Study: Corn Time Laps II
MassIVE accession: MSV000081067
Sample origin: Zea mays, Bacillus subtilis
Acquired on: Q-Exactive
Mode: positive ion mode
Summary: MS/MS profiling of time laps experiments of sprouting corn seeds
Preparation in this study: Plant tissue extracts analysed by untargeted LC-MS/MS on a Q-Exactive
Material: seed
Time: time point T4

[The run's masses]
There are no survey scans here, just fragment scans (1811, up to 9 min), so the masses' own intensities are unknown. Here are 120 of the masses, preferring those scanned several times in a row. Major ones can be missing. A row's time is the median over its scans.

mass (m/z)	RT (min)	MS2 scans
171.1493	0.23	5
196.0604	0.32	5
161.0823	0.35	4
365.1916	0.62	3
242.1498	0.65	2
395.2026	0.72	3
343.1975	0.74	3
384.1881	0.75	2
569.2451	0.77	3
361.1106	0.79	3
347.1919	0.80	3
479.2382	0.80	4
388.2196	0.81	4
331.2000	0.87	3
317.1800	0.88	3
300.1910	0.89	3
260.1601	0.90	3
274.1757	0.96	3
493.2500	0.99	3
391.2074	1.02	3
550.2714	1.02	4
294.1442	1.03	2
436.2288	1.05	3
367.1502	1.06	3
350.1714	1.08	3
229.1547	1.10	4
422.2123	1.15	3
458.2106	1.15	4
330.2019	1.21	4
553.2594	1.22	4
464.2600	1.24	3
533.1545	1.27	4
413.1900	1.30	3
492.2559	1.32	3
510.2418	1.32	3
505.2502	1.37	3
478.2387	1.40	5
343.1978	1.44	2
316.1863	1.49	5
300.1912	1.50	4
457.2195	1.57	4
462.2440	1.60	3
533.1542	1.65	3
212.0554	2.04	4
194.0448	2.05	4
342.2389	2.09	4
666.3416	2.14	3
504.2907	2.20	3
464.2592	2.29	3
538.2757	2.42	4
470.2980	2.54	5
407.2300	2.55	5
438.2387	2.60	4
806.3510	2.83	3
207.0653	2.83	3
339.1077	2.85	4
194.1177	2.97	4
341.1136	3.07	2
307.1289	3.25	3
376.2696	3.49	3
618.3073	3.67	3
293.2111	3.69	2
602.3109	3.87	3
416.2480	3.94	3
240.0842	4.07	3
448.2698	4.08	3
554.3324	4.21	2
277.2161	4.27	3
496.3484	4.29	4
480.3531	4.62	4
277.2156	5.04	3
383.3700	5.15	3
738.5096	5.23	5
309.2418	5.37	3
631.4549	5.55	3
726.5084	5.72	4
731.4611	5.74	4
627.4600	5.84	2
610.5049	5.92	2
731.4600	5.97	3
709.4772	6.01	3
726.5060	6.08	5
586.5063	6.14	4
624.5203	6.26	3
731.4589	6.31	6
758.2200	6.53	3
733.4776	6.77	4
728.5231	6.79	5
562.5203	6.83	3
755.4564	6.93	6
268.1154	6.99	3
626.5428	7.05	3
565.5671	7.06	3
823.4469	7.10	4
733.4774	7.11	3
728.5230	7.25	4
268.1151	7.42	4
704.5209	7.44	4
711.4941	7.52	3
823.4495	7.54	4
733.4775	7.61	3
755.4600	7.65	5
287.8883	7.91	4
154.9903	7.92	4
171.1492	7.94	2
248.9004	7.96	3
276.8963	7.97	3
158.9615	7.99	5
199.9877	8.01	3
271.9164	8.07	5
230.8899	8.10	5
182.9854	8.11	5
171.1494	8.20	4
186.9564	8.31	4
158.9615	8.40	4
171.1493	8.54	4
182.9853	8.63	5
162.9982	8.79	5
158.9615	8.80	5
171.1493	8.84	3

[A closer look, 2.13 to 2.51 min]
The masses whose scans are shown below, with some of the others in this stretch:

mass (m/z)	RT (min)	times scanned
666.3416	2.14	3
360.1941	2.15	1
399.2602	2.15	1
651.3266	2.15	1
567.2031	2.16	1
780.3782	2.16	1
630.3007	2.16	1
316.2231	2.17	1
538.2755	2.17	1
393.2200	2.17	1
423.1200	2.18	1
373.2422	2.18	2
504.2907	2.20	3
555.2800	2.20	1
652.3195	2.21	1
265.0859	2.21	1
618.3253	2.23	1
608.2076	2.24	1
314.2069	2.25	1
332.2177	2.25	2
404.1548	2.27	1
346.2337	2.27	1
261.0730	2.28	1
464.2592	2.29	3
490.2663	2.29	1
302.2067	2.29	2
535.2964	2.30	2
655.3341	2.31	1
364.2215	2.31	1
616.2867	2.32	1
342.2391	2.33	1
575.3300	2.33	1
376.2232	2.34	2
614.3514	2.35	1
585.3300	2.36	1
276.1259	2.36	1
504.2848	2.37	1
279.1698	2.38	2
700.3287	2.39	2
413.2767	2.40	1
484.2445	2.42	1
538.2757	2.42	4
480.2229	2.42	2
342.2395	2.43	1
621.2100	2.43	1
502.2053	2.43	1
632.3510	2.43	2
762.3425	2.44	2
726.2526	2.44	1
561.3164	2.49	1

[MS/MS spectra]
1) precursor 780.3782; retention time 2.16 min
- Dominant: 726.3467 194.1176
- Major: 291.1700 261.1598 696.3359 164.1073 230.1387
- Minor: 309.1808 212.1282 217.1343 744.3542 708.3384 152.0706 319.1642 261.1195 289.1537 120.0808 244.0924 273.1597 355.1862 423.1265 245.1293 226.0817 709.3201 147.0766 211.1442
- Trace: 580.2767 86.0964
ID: Neutral losses: 3 H2O to 726.3467. Fragments with one fitting formula: 164.1073 C10H14NO+, 147.0766 C5H11N2O3+, 120.0808 C8H10N+, 86.0964 C5H12N+.

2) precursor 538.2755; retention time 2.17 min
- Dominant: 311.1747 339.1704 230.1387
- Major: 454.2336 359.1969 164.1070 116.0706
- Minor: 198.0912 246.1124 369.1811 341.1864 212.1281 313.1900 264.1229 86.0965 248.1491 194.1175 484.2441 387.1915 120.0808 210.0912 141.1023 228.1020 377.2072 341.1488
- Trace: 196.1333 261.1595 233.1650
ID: Likely formula C26H39N3O9 ([M+H]+, ion C26H40N3O9+).
Peaks:
- 484.2441 C26H34N3O6+ (3 H2O lost)
- 454.2336 C25H32N3O5+
- 387.1915 C21H27N2O5+ (C5H13NO4 lost)
- 377.2072 C20H29N2O5+ (C6H11NO4 lost)
- 359.1969 C20H27N2O4+ (C6H13NO5 lost)
- 341.1864 C20H25N2O3+ (C6H15NO6 lost)
- 341.1488 C16H23NO7+•
- 313.1900 C19H25N2O2+
- 311.1747 C19H23N2O2+
- 264.1229 C14H18NO4+
- 261.1595 C15H21N2O2+
- 248.1491 C11H22NO5+
- 246.1124 C14H16NO3+
- 233.1650 C14H21N2O+
- 230.1387 C11H20NO4+
- 228.1020 C14H14NO2+
- 212.1281 C11H18NO3+
- 210.0912 C14H12NO+
- 198.0912 C13H12NO+
- 196.1333 C11H18NO2+
- 194.1175 C11H16NO2+
- 164.1070 C10H14NO+
- 141.1023 C7H13N2O+
- 120.0808 C8H10N+
- 116.0706 C5H10NO2+
- 86.0965 C5H12N+
Candidates for C26H39N3O9 [M+H]+, with the chance of each:
- CC(C)CC(NCC(=O)C(O)C(O)C(O)CO)C(=O)NC(Cc1ccccc1)C(=O)N1CCCC1C(=O)O (in silico), p=0.10
- not listed, p=0.90

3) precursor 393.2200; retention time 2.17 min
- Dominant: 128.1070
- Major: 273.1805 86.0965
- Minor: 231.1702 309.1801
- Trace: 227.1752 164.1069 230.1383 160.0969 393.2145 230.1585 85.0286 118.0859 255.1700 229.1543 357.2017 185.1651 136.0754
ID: Likely formula C17H32N2O8 ([M+H]+, ion C17H33N2O8+). Class: Carboxylic acids and derivatives.
Peaks:
- 309.1801 C16H25N2O4+
- 273.1805 C13H25N2O4+ (C4H8O4 lost)
- 231.1702 C11H23N2O3+ (C6H10O5 lost)
- 230.1383 C11H20NO4+ (C6H13NO4 lost)
- 227.1752 C12H23N2O2+ (C5H10O6 lost)
- 164.1069 C10H14NO+
- 128.1070 C7H14NO+
- 86.0965 C5H12N+

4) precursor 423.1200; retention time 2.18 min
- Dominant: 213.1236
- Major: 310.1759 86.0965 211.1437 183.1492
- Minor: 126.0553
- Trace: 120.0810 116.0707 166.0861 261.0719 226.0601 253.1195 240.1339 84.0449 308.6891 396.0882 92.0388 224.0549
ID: Fragments with one fitting formula: 126.0553 C6H8NO2+, 120.0810 C8H10N+, 116.0707 C5H10NO2+, 86.0965 C5H12N+, 84.0449 C4H6NO+. Often a marker: 86.0965 (leucine or isoleucine immonium); isomers are possible.

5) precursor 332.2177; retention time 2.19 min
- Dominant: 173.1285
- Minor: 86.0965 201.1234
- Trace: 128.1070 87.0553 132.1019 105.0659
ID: Likely formula C15H29N3O5 ([M+H]+, ion C15H30N3O5+). Class: Carboxylic acids and derivatives.
Peaks:
- 201.1234 C9H17N2O3+ (C6H13NO2 lost)
- 173.1285 C8H17N2O2+ (C7H13NO3 lost)
- 128.1070 C7H14NO+
- 87.0553 C3H7N2O+
- 86.0965 C5H12N+
Candidates for C15H29N3O5 [M+H]+, with the chance of each:
- Ser-Ile-Ile, CCC(C)C(NC(=O)C(NC(=O)C(N)CO)C(C)CC)C(=O)O, p=0.16
- Ser-Ile-Leu, CCC(C)C(NC(=O)C(N)CO)C(=O)NC(CC(C)C)C(=O)O, p=0.10
- Ser-Leu-Leu, CC(C)CC(NC(=O)C(CC(C)C)NC(=O)C(N)CO)C(=O)O, p=0.04
- Ser-Leu-Ile, CCC(C)C(NC(=O)C(CC(C)C)NC(=O)C(N)CO)C(=O)O, p=0.04
- not listed, p=0.66

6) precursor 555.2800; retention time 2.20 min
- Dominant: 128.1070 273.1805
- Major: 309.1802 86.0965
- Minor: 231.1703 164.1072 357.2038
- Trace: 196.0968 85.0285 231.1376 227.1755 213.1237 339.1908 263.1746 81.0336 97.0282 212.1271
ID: Fragments with one fitting formula: 86.0965 C5H12N+, 85.0285 C4H5O2+. Often a marker: 86.0965 (leucine or isoleucine immonium); isomers are possible. Tentative formulas, best first: C29H39N4O7+, score 0.10.

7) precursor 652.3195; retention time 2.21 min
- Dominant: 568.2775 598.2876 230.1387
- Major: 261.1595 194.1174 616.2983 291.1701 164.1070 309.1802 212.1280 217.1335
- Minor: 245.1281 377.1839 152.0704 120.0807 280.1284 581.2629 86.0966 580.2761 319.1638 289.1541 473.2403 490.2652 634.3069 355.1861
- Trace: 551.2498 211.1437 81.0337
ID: Likely formula C30H45N5O11 ([M+H]+, ion C30H46N5O11+).
Peaks:
- 634.3069 C30H44N5O10+ (H2O lost)
- 616.2983 C30H42N5O9+ (2 H2O lost)
- 598.2876 C30H40N5O8+ (3 H2O lost)
- 581.2629 C30H37N4O8+
- 355.1861 C17H27N2O6+
- 309.1802 C16H25N2O4+
- 291.1701 C16H23N2O3+
- 289.1541 C16H21N2O3+
- 280.1284 C13H18N3O4+
- 261.1595 C15H21N2O2+
- 245.1281 C14H17N2O2+
- 217.1335 C13H17N2O+
- 212.1280 C11H18NO3+
- 211.1437 C11H19N2O2+
- 194.1174 C11H16NO2+
- 164.1070 C10H14NO+
- 152.0704 C8H10NO2+
- 120.0807 C8H10N+
- 86.0966 C5H12N+
- 81.0337 C5H5O+

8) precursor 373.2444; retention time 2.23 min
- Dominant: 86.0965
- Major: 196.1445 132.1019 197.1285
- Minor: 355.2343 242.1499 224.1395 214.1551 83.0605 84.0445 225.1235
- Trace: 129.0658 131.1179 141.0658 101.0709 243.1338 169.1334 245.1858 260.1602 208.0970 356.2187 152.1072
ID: [M+H]+ of C17H32N4O5; a weak lead is Gln-Leu-Ile, CCC(C)C(NC(=O)C(CC(C)C)NC(=O)C(N)CCC(N)=O)C(=O)O or something close to it. Class: Carboxylic acids and derivatives.
Peaks:
- 355.2343 C17H31N4O4+ (H2O lost)
- 243.1338 C11H19N2O4+ (C6H14N2O lost)
- 242.1499 C11H20N3O3+ (C6H13NO2 lost)
- 225.1235 C11H17N2O3+ (C6H16N2O2 lost)
- 224.1395 C11H18N3O2+ (C6H15NO3 lost)
- 214.1551 C10H20N3O2+ (C7H13NO3 lost)
- 197.1285 C10H17N2O2+ (C7H16N2O3 lost)
- 196.1445 C10H18N3O+ (C7H15NO4 lost)
- 141.0658 C6H9N2O2+
- 132.1019 C6H14NO2+
- 131.1179 C6H15N2O+
- 129.0658 C5H9N2O2+
- 101.0709 C4H9N2O+
- 86.0965 C5H12N+
- 84.0445 C4H6NO+
- 83.0605 C4H7N2+

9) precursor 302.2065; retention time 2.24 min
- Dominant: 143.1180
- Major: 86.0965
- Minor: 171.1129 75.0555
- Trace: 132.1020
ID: Likely formula C14H27N3O4 ([M+H]+, ion C14H28N3O4+).
Peaks:
- 171.1129 C8H15N2O2+ (C6H13NO2 lost)
- 143.1180 C7H15N2O+ (C7H13NO3 lost)
- 132.1020 C6H14NO2+ (C8H14N2O2 lost)
- 86.0965 C5H12N+
- 75.0555 C2H7N2O+
Candidates for C14H27N3O4 [M+H]+, with the chance of each:
- Gly-Ile-Ile, CCC(C)C(NC(=O)C(NC(=O)CN)C(C)CC)C(=O)O, p=0.17
- Gly-Leu-Ile, CCC(C)C(NC(=O)C(CC(C)C)NC(=O)CN)C(=O)O, p=0.05
- Gly-Ile-Leu, CCC(C)C(NC(=O)CN)C(=O)NC(CC(C)C)C(=O)O, p=0.04
- not listed, p=0.74

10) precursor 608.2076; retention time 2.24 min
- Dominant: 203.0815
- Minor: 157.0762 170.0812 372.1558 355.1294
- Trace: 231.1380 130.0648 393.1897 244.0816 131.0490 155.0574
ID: Fragments with one fitting formula: 157.0762 C10H9N2+. Tentative formulas, best first: C27H34N3O13+, score 0.16.

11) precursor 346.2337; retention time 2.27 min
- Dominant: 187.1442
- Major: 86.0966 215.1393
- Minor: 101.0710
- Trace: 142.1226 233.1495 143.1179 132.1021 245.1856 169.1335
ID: Likely formula C16H31N3O5 ([M+H]+, ion C16H32N3O5+). Class: Polypeptides.
Peaks:
- 233.1495 C10H21N2O4+ (C6H11NO lost)
- 215.1393 C10H19N2O3+ (C6H13NO2 lost)
- 187.1442 C9H19N2O2+ (C7H13NO3 lost)
- 143.1179 C7H15N2O+
- 142.1226 C8H16NO+
- 132.1021 C6H14NO2+
- 101.0710 C4H9N2O+
- 86.0966 C5H12N+
Candidates for C16H31N3O5 [M+H]+, with the chance of each:
- Thr-Ile-Ile, CCC(C)C(NC(=O)C(NC(=O)C(N)C(C)O)C(C)CC)C(=O)O, p=0.13
- Thr-Ile-Leu, CCC(C)C(NC(=O)C(N)C(C)O)C(=O)NC(CC(C)C)C(=O)O, p=0.07
- Thr-Leu-Ile, CCC(C)C(NC(=O)C(CC(C)C)NC(=O)C(N)C(C)O)C(=O)O, p=0.05
- not listed, p=0.75

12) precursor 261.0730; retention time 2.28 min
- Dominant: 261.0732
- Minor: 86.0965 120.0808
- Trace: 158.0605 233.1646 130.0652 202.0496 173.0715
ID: Fragments with one fitting formula: 86.0965 C5H12N+. Often a marker: 86.0965 (leucine or isoleucine immonium); isomers are possible. Tentative formulas, best first: C10H17N2O2S2+, score 0.10.

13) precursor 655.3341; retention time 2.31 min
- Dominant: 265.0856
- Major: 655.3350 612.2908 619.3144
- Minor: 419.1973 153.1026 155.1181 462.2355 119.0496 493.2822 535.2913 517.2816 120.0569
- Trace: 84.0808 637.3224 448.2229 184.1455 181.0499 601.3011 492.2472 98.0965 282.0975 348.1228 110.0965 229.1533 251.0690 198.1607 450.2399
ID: Likely formula C34H46N4O9 ([M+H]+, ion C34H47N4O9+).
Peaks:
- 655.3350 precursor
- 637.3224 C34H45N4O8+ (H2O lost)
- 619.3144 C34H43N4O7+ (2 H2O lost)
- 612.2908 C32H42N3O9+ (C2H5N lost)
- 601.3011 C34H41N4O6+ (3 H2O lost)
- 493.2822 C28H37N4O4+ (C6H10O5 lost)
- 462.2355 C24H34N2O7+•
- 448.2229 C26H30N3O4+
- 419.1973 C25H27N2O4+
- 348.1228 C21H18NO4+
- 282.0975 C13H16NO6+
- 265.0856 C17H13O3+
- 155.1181 C8H15N2O+
- 153.1026 C8H13N2O+
- 120.0569 C8H8O+•
- 119.0496 C8H7O+
- 110.0965 C7H12N+
- 98.0965 C6H12N+
- 84.0808 C5H10N+

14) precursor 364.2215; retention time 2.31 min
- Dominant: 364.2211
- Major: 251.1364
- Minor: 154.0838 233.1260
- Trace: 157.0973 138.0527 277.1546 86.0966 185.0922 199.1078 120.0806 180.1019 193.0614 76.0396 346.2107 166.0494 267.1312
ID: [M+Na]+ of C17H31N3O4; a weak lead is diprotin A, CCC(C)C(N)C(=O)N1CCCC1C(=O)NC(C(=O)O)C(C)CC or something close to it.
Peaks:
- 364.2211 precursor
- 277.1546 C15H21N2O3+
- 251.1364 C11H20N2NaO3+ (C6H11NO lost)
- 233.1260 C11H18N2NaO2+ (C6H13NO2 lost)
- 199.1078 C9H15N2O3+ (C8H16NNaO lost)
- 185.0922 C8H13N2O3+ (C9H18NNaO lost)
- 180.1019 C10H14NO2+ (C7H17N2NaO2 lost)
- 157.0973 C7H13N2O2+
- 154.0838 C6H13NNaO2+
- 138.0527 C5H9NNaO2+
- 120.0806 C8H10N+
- 86.0966 C5H12N+
Candidates for C17H31N3O4 [M+Na]+, with the chance of each:
- diprotin A, CCC(C)C(N)C(=O)N1CCCC1C(=O)NC(C(=O)O)C(C)CC, p=0.18
- not listed, p=0.82

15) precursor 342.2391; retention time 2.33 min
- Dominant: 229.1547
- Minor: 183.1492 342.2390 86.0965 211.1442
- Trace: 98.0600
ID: Comes out with scan 14, and together they fit one molecule, C17H31N3O4, as [M+Na]+ there and [M+H]+ here. Putatively diprotin A (C17H31N3O4, [M+H]+): CCC(C)C(N)C(=O)N1CCCC1C(=O)NC(C(=O)O)C(C)CC A positional isomer or stereoisomer could give the same spectrum. Compound class: Organic acids and derivatives / Carboxylic acids and derivatives.
Peaks:
- 342.2390 precursor
- 229.1547 C11H21N2O3+ (C6H11NO lost)
- 211.1442 C11H19N2O2+ (C6H13NO2 lost)
- 183.1492 C10H19N2O+ (C7H13NO3 lost)
- 98.0600 C5H8NO+
- 86.0965 C5H12N+

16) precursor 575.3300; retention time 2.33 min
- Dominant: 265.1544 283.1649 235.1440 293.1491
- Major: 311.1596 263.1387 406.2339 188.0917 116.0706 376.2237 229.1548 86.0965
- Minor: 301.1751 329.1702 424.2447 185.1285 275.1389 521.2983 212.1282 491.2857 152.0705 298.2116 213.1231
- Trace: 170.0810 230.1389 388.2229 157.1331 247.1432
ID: Neutral losses: 3 H2O to 521.2983. Fragments with one fitting formula: 116.0706 C5H10NO2+, 86.0965 C5H12N+. Often a marker: 86.0965 (leucine or isoleucine immonium); isomers are possible.

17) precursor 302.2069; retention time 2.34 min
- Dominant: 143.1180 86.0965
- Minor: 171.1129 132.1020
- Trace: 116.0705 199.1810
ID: Likely formula C14H27N3O4 ([M+H]+, ion C14H28N3O4+).
Peaks:
- 199.1810 C11H23N2O+ (C3H5NO3 lost)
- 171.1129 C8H15N2O2+ (C6H13NO2 lost)
- 143.1180 C7H15N2O+ (C7H13NO3 lost)
- 132.1020 C6H14NO2+ (C8H14N2O2 lost)
- 116.0705 C5H10NO2+ (C9H18N2O2 lost)
- 86.0965 C5H12N+
Candidates for C14H27N3O4 [M+H]+, with the chance of each:
- Gly-Ile-Ile, CCC(C)C(NC(=O)C(NC(=O)CN)C(C)CC)C(=O)O, p=0.17
- Gly-Leu-Ile, CCC(C)C(NC(=O)C(CC(C)C)NC(=O)CN)C(=O)O, p=0.05
- Gly-Ile-Leu, CCC(C)C(NC(=O)CN)C(=O)NC(CC(C)C)C(=O)O, p=0.04
- not listed, p=0.74

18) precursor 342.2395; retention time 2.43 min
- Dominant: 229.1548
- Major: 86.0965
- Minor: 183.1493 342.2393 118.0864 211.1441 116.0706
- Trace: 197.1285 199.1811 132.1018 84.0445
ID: Formula C17H31N3O4, ion [M+H]+. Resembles diprotin A (CCC(C)C(N)C(=O)N1CCCC1C(=O)NC(C(=O)O)C(C)CC) but not peak for peak; possibly an isomer. Compound class: Organic acids and derivatives > Carboxylic acids and derivatives.
Peaks:
- 342.2393 precursor
- 229.1548 C11H21N2O3+ (C6H11NO lost)
- 211.1441 C11H19N2O2+ (C6H13NO2 lost)
- 183.1493 C10H19N2O+ (C7H13NO3 lost)
- 132.1018 C6H14NO2+
- 86.0965 C5H12N+

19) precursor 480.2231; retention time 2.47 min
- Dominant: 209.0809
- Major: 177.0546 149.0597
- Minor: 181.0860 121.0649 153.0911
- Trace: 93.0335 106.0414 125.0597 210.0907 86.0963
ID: Likely formula C24H30O9 ([M+NH4]+, ion C24H34NO9+).
Peaks:
- 209.0809 C11H13O4+
- 181.0860 C10H13O3+
- 177.0546 C10H9O3+
- 153.0911 C9H13O2+
- 149.0597 C9H9O2+
- 125.0597 C7H9O2+
- 121.0649 C8H9O+
- 93.0335 C6H5O+

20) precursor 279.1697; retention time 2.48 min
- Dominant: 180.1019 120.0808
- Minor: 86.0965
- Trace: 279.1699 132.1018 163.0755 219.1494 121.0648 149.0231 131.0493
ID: Likely formula C15H22N2O3 ([M+H]+, ion C15H23N2O3+). Class: Carboxylic acids and derivatives.
Peaks:
- 279.1699 precursor
- 180.1019 C10H14NO2+ (C5H9NO lost)
- 120.0808 C8H10N+ (C7H13NO3 lost)
- 86.0965 C5H12N+ (C10H11NO3 lost)
Candidates for C15H22N2O3 [M+H]+, with the chance of each:
- COC(=O)C(Cc1ccccc1)NC(=O)C(N)C(C)C, p=0.19
- not listed, p=0.81

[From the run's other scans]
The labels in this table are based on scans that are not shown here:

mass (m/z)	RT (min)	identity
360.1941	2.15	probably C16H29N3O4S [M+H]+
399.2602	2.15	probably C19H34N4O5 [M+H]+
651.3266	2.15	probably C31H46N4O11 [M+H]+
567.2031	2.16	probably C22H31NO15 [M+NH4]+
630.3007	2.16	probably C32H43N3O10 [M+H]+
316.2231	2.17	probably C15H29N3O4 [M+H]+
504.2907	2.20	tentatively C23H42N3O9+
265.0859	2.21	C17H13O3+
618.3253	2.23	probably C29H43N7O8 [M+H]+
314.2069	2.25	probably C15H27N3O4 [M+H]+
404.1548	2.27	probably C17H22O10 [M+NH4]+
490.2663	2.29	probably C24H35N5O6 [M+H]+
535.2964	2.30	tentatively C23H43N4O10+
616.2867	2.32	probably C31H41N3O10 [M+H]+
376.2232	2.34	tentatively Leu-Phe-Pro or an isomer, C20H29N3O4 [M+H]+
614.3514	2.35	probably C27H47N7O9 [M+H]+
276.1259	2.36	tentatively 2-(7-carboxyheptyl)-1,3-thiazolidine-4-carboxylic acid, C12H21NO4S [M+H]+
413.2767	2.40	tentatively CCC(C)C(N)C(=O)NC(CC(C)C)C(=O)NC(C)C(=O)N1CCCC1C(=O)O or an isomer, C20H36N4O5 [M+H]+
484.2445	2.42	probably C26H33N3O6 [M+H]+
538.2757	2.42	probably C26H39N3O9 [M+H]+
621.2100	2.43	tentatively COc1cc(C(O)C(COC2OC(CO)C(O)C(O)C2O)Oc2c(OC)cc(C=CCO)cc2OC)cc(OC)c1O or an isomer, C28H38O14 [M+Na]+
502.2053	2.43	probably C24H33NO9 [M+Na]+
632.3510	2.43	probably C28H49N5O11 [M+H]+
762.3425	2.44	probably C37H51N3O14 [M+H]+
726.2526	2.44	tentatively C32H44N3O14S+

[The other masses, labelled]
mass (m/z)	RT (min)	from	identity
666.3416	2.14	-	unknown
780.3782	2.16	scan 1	unknown
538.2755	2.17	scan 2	probably C26H39N3O9 [M+H]+
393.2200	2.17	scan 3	probably C17H32N2O8 [M+H]+
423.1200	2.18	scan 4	unknown
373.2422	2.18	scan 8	tentatively Gln-Leu-Ile or an isomer, C17H32N4O5 [M+H]+
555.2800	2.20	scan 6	unknown
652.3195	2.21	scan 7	probably C30H45N5O11 [M+H]+
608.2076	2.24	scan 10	unknown
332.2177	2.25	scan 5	probably C15H29N3O5 [M+H]+
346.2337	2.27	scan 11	probably C16H31N3O5 [M+H]+
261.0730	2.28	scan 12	unknown
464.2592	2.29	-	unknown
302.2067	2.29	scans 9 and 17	probably C14H27N3O4 [M+H]+
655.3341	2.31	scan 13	probably C34H46N4O9 [M+H]+
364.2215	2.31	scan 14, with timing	probably [M+Na]+ of the molecule that gives 342.2391 (putatively diprotin A or an isomer)
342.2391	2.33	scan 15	putatively diprotin A or an isomer, C17H31N3O4 [M+H]+
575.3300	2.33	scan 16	unknown
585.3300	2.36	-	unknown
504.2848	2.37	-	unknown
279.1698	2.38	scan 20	probably C15H22N2O3 [M+H]+
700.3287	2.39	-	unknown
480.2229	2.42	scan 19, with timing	probably [M+H]+ of the molecule that gives 502.2053 (C24H33NO9)
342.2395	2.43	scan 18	tentatively diprotin A or an isomer, C17H31N3O4 [M+H]+
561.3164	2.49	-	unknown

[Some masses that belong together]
- At 2.33 min, 2 masses probably come from one molecule, putatively diprotin A or an isomer (C17H31N3O4): 342.2391 [M+H]+ and 364.2215 [M+Na]+.
- At 2.43 min, 2 masses probably come from one molecule, C24H33NO9: 502.2053 [M+Na]+ and 480.2229 [M+H]+.